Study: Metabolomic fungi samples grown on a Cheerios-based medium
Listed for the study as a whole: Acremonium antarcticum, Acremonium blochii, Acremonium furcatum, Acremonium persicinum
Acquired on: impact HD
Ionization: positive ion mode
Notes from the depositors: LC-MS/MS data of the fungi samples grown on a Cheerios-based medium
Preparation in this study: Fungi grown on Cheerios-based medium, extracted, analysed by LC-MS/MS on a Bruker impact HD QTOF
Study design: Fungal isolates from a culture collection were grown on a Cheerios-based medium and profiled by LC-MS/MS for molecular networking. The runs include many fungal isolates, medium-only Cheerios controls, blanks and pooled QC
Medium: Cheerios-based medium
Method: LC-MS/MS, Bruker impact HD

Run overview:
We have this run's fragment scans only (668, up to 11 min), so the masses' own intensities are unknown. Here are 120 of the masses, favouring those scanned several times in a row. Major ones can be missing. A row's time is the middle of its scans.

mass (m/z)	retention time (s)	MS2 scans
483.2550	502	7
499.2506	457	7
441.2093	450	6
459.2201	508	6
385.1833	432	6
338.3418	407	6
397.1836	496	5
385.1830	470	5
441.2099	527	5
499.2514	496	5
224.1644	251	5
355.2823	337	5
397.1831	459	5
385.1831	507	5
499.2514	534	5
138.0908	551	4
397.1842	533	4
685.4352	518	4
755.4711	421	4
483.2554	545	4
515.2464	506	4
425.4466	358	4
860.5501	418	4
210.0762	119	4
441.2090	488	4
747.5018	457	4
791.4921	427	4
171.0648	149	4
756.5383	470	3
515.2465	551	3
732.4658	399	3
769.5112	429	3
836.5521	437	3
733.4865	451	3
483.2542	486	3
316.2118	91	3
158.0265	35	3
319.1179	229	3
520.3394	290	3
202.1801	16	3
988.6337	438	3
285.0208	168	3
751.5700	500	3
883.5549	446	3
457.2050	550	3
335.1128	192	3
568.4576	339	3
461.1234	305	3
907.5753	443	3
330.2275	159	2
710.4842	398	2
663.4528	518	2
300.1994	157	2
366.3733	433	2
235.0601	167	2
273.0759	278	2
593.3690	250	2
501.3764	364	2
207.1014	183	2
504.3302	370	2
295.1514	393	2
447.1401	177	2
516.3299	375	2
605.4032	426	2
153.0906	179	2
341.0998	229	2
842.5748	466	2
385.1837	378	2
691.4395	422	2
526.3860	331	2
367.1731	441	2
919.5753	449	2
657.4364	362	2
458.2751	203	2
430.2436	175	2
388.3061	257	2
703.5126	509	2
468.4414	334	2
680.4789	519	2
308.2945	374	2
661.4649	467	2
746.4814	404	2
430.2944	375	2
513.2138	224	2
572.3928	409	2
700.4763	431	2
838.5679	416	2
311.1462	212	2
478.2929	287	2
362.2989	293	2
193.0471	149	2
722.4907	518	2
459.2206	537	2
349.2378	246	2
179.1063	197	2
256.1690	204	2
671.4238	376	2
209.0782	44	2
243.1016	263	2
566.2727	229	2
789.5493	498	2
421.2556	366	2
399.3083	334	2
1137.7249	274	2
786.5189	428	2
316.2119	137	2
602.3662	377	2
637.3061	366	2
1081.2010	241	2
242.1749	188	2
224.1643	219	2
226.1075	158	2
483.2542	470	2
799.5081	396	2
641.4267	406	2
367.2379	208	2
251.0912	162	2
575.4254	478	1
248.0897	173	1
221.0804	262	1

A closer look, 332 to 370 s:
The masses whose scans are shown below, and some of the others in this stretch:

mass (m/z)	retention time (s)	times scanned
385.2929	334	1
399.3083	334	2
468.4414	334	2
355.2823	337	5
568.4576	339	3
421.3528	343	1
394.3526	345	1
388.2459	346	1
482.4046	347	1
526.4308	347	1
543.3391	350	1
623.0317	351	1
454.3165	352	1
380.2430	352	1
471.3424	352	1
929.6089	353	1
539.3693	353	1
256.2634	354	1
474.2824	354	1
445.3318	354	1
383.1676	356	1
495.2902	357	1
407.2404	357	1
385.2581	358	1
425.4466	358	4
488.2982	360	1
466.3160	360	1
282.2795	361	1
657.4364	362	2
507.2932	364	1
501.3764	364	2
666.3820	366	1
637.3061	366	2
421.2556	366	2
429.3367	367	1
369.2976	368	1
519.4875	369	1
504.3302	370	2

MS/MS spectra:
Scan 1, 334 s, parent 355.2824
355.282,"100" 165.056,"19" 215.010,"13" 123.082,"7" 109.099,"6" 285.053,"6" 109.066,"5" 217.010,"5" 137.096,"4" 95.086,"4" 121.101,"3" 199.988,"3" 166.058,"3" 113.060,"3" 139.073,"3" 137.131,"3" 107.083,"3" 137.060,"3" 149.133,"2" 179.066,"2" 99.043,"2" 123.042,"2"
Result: Small ions: 137.096 C9H13O+, 121.101 C9H13+.

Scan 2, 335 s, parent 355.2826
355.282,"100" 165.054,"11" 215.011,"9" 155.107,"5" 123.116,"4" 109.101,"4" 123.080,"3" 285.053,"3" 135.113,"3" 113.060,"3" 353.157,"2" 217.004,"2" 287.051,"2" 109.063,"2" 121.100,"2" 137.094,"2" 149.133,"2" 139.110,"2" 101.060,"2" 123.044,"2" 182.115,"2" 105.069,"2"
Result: Ion formula probably C21H39O4+. This scan alone may not settle the call.

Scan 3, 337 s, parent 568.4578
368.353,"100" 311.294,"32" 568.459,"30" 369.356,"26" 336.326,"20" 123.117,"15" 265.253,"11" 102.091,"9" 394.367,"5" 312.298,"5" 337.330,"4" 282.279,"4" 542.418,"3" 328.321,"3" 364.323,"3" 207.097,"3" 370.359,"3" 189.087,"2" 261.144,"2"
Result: Likely formula C33H61NO6 ([M+H]+, ion C33H62NO6+).

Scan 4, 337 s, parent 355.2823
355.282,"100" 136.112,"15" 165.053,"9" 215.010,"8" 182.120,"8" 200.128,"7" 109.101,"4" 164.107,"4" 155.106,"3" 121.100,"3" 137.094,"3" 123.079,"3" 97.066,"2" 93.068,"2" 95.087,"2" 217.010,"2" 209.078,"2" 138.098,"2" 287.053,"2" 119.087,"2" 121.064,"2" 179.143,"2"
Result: Small ions: 155.106 C9H15O2+, 136.112 C9H14N+, 109.101 C8H13+.

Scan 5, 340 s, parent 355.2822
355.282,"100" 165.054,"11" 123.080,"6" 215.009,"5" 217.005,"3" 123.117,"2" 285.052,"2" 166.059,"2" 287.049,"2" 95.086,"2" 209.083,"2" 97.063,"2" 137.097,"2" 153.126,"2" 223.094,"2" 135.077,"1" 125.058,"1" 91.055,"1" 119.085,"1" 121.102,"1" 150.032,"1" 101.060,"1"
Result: Small ions: 123.117 C9H15+, 121.102 C9H13+, 119.085 C9H11+, 101.060 C5H9O2+.

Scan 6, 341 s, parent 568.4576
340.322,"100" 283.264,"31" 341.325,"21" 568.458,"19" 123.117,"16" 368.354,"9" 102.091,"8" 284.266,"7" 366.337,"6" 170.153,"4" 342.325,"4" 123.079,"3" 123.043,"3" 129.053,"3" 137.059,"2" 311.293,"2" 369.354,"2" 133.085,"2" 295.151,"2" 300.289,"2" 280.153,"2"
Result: Ion formula probably C33H62NO6+. This scan alone may not settle the call.

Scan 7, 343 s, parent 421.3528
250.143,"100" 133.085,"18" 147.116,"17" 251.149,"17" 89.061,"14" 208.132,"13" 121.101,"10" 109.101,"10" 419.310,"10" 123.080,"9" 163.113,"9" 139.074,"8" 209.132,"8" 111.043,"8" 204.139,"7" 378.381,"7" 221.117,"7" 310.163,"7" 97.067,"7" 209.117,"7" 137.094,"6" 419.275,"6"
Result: Small ions: 133.085 C6H13O3+, 121.101 C9H13+, 109.101 C8H13+.

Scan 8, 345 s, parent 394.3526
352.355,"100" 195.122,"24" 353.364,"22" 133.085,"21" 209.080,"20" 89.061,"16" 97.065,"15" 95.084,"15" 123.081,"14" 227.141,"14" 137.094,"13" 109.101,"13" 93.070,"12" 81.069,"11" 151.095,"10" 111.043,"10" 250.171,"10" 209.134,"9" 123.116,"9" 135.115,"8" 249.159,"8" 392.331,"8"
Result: Small ions: 123.116 C9H15+, 109.101 C8H13+, 97.065 C6H9O+, 93.070 C7H9+, 81.069 C6H9+.

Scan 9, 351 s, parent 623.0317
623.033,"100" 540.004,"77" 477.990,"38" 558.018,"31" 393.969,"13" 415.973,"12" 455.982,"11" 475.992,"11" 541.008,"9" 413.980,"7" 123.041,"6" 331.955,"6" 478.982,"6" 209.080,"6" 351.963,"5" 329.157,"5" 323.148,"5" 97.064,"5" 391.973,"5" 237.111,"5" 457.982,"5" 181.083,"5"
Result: Small ions: 97.064 C6H9O+.

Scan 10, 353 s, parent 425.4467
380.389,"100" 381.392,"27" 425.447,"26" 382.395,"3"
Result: Tentatively N-[3-(dimethylamino)propyl]docosanamide, CCCCCCCCCCCCCCCCCCCCCC(=O)NCCCN(C)C or a related isomer (C27H56N2O, [M+H]+). Class: Fatty Acyls.
Peaks: 380.389 C25H50NO+ (C2H7N lost); 425.447 C27H57N2O+ precursor

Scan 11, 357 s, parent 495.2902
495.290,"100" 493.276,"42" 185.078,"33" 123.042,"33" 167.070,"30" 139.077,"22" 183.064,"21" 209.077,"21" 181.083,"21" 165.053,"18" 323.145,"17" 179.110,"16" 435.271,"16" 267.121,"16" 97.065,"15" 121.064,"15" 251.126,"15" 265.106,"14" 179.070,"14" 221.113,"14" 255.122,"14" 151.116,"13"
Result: Small ions: 167.070 C9H11O3+, 97.065 C6H9O+.

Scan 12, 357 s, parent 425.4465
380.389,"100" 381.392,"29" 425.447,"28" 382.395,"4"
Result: Tentatively N-[3-(dimethylamino)propyl]docosanamide, CCCCCCCCCCCCCCCCCCCCCC(=O)NCCCN(C)C or a related isomer (C27H56N2O, [M+H]+). Class: Fatty Acyls.
Peaks: 380.389 C25H50NO+ (C2H7N lost); 425.447 C27H57N2O+ precursor

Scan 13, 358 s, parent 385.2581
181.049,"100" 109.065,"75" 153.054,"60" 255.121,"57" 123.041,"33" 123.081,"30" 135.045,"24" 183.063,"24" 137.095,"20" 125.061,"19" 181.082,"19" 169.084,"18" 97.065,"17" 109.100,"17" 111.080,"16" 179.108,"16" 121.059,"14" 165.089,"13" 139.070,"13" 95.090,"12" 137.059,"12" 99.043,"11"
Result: Likely formula C21H36O6 ([M+H]+, ion C21H37O6+).
Peaks: 97.065 C6H9O+; 109.065 C7H9O+; 111.080 C7H11O+; 137.059 C8H9O2+; 137.095 C9H13O+; 153.054 C8H9O3+; 181.049 C9H9O4+
Chance of each structure for C21H36O6 [M+H]+: tributyl cyclohexane-1,2,3-tricarboxylate, CCCCOC(=O)C1CCCC(C(=O)OCCCC)C1C(=O)OCCCC, p=11%; tributyl cyclohexane-1,2,4-tricarboxylate, CCCCOC(=O)C1CCC(C(=O)OCCCC)C(C(=O)OCCCC)C1, p=7%; tributyl cyclohexane-1,3,5-tricarboxylate, CCCCOC(=O)C1CC(C(=O)OCCCC)CC(C(=O)OCCCC)C1, p=4%; tris(2-methylpropyl) cyclohexane-1,2,3-tricarboxylate, CC(C)COC(=O)C1CCCC(C(=O)OCC(C)C)C1C(=O)OCC(C)C, p=3%; other, p=75%

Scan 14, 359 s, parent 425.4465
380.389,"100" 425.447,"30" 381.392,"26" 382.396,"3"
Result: Tentatively N-[3-(dimethylamino)propyl]docosanamide, CCCCCCCCCCCCCCCCCCCCCC(=O)NCCCN(C)C or a related isomer (C27H56N2O, [M+H]+). Class: Fatty Acyls.
Peaks: 380.389 C25H50NO+ (C2H7N lost); 425.447 C27H57N2O+ precursor

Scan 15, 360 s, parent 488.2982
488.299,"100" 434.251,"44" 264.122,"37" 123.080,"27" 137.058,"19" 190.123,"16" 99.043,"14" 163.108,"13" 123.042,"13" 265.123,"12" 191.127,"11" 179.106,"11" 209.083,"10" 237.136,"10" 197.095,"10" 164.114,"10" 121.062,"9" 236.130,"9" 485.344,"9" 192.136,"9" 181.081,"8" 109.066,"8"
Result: Ion formula probably C26H43NNaO6+. This scan alone may not settle the call.
Peaks: 121.062 C6H10NaO+; 163.108 C9H16NaO+; 179.106 C11H15O2+; 190.123 C12H16NO+; 191.127 C9H19O4+; 192.136 C10H19NNaO+; 197.095 C14H13O+; 209.083 C14H11NO+•; 237.136 C13H19NO3+•; 264.122 C14H18NO4+; 265.123 C18H17O2+; 434.251 C22H37NNaO6+ (C4H6 lost); 488.299 C26H43NNaO6+ precursor

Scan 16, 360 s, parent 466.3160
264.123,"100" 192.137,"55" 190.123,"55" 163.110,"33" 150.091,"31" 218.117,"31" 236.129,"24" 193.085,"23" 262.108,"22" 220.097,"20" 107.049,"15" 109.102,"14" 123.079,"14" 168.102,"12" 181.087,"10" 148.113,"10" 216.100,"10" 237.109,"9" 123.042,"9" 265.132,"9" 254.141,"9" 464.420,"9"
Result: Ion formula probably C26H44NO6+.
Peaks: 107.049 C7H7O+; 109.102 C8H13+; 150.091 C9H12NO+; 168.102 C9H14NO2+; 181.087 C13H11N+•; 190.123 C12H16NO+; 193.085 C11H13O3+; 218.117 C13H16NO2+; 220.097 C12H14NO3+; 264.123 C14H18NO4+

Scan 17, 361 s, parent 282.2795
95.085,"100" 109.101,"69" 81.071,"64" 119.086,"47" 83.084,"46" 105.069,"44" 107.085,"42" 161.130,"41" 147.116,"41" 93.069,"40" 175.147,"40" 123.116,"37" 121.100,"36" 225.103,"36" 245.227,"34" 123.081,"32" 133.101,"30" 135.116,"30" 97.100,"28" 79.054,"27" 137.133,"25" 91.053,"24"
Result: Ion formula probably C18H36NO+.
Peaks: 79.054 C6H7+; 83.084 C6H11+ (C12H25NO lost); 91.053 C7H7+; 93.069 C7H9+; 95.085 C7H11+ (C11H25NO lost); 105.069 C8H9+; 107.085 C8H11+; 109.101 C8H13+ (C10H23NO lost); 119.086 C9H11+; 121.100 C9H13+; 123.116 C9H15+ (C9H21NO lost); 133.101 C10H13+; 135.116 C10H15+; 137.133 C10H17+ (C8H19NO lost); 147.116 C11H15+

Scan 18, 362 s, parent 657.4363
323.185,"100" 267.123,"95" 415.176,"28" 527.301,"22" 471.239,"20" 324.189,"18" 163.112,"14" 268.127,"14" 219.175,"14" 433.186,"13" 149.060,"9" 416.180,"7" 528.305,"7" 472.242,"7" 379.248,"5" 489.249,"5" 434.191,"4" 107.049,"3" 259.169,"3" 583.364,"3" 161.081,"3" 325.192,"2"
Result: Tentatively CC(C)(C)c1cc(CCC(=O)OCC(CO)(CO)COC(=O)CCc2cc(C(C)(C)C)c(O)c(C(C)(C)C)c2)cc(C(C)(C)C)c1O (C39H60O8, [M+H]+). Class: Benzene and substituted derivatives.
Peaks: 149.060 C9H9O2+; 163.112 C11H15O+; 219.175 C15H23O+; 267.123 C14H19O5+; 323.185 C18H27O5+; 379.248 C22H35O5+; 415.176 C23H27O7+; 433.186 C23H29O8+; 489.249 C27H37O8+ (C12H24 lost); 527.301 C31H43O7+ (C8H18O lost)
Chance of each structure for C39H60O8 [M+H]+: CC(C)(C)c1cc(CCC(=O)OCC(CO)(CO)COC(=O)CCc2cc(C(C)(C)C)c(O)c(C(C)(C)C)c2)cc(C(C)(C)C)c1O, p=65%; CC(C)(C)c1cc(CCC(=O)OCC(C)(COC(=O)CCc2cc(C(C)(C)C)c(O)c(C(C)(C)C)c2)C(O)O)cc(C(C)(C)C)c1O, p=7%; other, p=28%

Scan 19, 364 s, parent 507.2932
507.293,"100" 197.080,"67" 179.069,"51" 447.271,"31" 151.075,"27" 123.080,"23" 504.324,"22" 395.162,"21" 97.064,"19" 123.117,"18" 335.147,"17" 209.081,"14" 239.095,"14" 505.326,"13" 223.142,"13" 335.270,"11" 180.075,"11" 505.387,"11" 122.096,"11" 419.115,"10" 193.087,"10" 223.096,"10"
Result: Ion formula probably C26H44NaO8+.
Peaks: 97.064 C6H9O+; 123.117 C9H15+; 151.075 C9H11O2+; 179.069 C10H11O3+; 193.087 C11H13O3+; 197.080 C10H13O4+; 209.081 C11H13O4+; 223.096 C12H15O4+; 335.147 C16H24NaO6+ (C10H20O2 lost); 447.271 C24H40NaO6+ (C2H4O2 lost); 507.293 C26H44NaO8+ precursor

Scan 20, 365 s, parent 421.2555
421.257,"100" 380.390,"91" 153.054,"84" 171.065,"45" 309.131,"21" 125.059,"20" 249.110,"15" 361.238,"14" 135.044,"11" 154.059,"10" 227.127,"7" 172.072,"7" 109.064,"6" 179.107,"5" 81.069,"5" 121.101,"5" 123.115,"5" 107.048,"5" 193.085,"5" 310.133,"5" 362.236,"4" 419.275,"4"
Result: Ion formula probably C22H38NaO6+.
Peaks: 81.069 C6H9+; 107.048 C7H7O+; 109.064 C7H9O+; 121.101 C9H13+; 125.059 C7H9O2+; 135.044 C8H7O2+; 153.054 C8H9O3+; 171.065 C8H11O4+; 179.107 C11H15O2+; 193.085 C11H13O3+; 227.127 C12H19O4+ (C10H19NaO2 lost); 249.110 C12H18NaO4+ (C10H20O2 lost); 309.131 C14H22NaO6+ (C8H16 lost); 361.238 C22H33O4+; 421.257 C22H38NaO6+ precursor

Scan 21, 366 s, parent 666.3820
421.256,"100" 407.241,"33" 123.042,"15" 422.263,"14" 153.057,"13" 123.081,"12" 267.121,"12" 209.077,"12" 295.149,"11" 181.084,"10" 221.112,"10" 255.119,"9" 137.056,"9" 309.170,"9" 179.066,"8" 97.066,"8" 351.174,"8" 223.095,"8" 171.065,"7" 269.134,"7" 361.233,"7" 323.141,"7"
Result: Unassigned.

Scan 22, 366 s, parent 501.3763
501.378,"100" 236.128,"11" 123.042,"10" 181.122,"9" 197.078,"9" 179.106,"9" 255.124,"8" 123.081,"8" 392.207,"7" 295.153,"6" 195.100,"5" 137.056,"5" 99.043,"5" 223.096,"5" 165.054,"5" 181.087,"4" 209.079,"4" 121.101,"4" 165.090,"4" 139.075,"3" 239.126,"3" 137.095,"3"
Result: Small ions: 121.101 C9H13+.

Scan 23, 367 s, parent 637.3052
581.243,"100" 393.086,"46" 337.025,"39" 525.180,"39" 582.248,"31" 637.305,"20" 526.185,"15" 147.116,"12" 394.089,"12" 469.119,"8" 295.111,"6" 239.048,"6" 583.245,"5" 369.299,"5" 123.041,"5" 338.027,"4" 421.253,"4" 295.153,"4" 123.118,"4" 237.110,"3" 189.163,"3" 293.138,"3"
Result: Ion formula probably C33H51O8P2+.
Peaks: 147.116 C11H15+; 295.111 C22H15O+; 337.025 C18H10O5P+; 369.299 C22H41O4+; 393.086 C15H23O8P2+; 421.253 C31H33O+; 525.180 C25H35O8P2+ (C8H16 lost); 581.243 C29H43O8P2+ (C4H8 lost); 637.305 C33H51O8P2+ precursor
Chance of each structure for C33H50O8P2 [M+H]+: CC(C)(C)c1ccc(OP2(=O)OCC3(CO2)COP(=O)(Oc2ccc(C(C)(C)C)cc2C(C)(C)C)OC3)c(C(C)(C)C)c1, p=47%; other, p=53%

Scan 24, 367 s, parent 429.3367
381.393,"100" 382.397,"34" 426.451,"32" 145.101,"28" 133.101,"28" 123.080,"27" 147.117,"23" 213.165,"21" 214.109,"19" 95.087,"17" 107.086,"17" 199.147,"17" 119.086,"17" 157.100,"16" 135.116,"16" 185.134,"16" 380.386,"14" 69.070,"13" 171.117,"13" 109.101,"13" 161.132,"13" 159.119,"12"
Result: The ion is C28H45O3+.

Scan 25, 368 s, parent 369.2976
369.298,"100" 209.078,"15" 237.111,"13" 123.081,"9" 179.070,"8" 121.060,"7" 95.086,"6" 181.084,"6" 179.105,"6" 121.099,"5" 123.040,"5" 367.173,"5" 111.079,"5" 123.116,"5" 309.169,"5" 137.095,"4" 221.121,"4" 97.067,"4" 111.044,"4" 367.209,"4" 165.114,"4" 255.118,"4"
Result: Small ions: 111.044 C6H7O2+.

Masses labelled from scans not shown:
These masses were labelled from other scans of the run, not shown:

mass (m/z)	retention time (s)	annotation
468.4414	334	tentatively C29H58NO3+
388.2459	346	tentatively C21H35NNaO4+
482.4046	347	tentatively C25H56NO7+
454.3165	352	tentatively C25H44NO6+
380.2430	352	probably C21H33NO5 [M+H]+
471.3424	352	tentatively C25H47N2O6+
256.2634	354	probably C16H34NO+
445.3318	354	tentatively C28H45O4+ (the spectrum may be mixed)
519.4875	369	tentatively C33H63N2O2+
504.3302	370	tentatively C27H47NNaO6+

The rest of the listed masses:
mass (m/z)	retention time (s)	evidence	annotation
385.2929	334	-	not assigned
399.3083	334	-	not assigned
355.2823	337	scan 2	tentatively C21H39O4+
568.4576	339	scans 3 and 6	probably C33H61NO6 [M+H]+
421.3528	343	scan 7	not assigned
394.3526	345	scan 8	not assigned
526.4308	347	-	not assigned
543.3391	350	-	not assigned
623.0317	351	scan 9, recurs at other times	not assigned (perhaps background, or a peak's tail)
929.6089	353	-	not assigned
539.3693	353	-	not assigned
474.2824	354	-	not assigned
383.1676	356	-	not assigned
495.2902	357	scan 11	not assigned
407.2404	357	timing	probably [M+Na]+ of the molecule that gives 385.2581 (C21H36O6)
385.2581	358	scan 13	probably C21H36O6 [M+H]+
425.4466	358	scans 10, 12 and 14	tentatively N-[3-(dimethylamino)propyl]docosanamide or an isomer, C27H56N2O [M+H]+, usually a lab contaminant
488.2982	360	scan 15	tentatively C26H43NNaO6+
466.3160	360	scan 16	tentatively C26H44NO6+
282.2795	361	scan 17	tentatively C18H36NO+
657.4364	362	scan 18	tentatively CC(C)(C)c1cc(CCC(=O)OCC(CO)(CO)COC(=O)CCc2cc(C(C)(C)C)c(O)c(C(C)(C)C)c2)cc(C(C)(C)C)c1O, C39H60O8 [M+H]+, usually a lab contaminant
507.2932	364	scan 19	tentatively C26H44NaO8+
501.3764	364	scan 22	not assigned
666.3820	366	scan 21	not assigned
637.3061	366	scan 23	tentatively C33H51O8P2+
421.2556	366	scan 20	tentatively C22H38NaO6+
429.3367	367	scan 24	probably C28H45O3+
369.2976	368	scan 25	not assigned

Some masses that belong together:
- At 358 s, 2 masses probably come from one molecule, C21H36O6: 385.2581 [M+H]+ and 407.2404 [M+Na]+.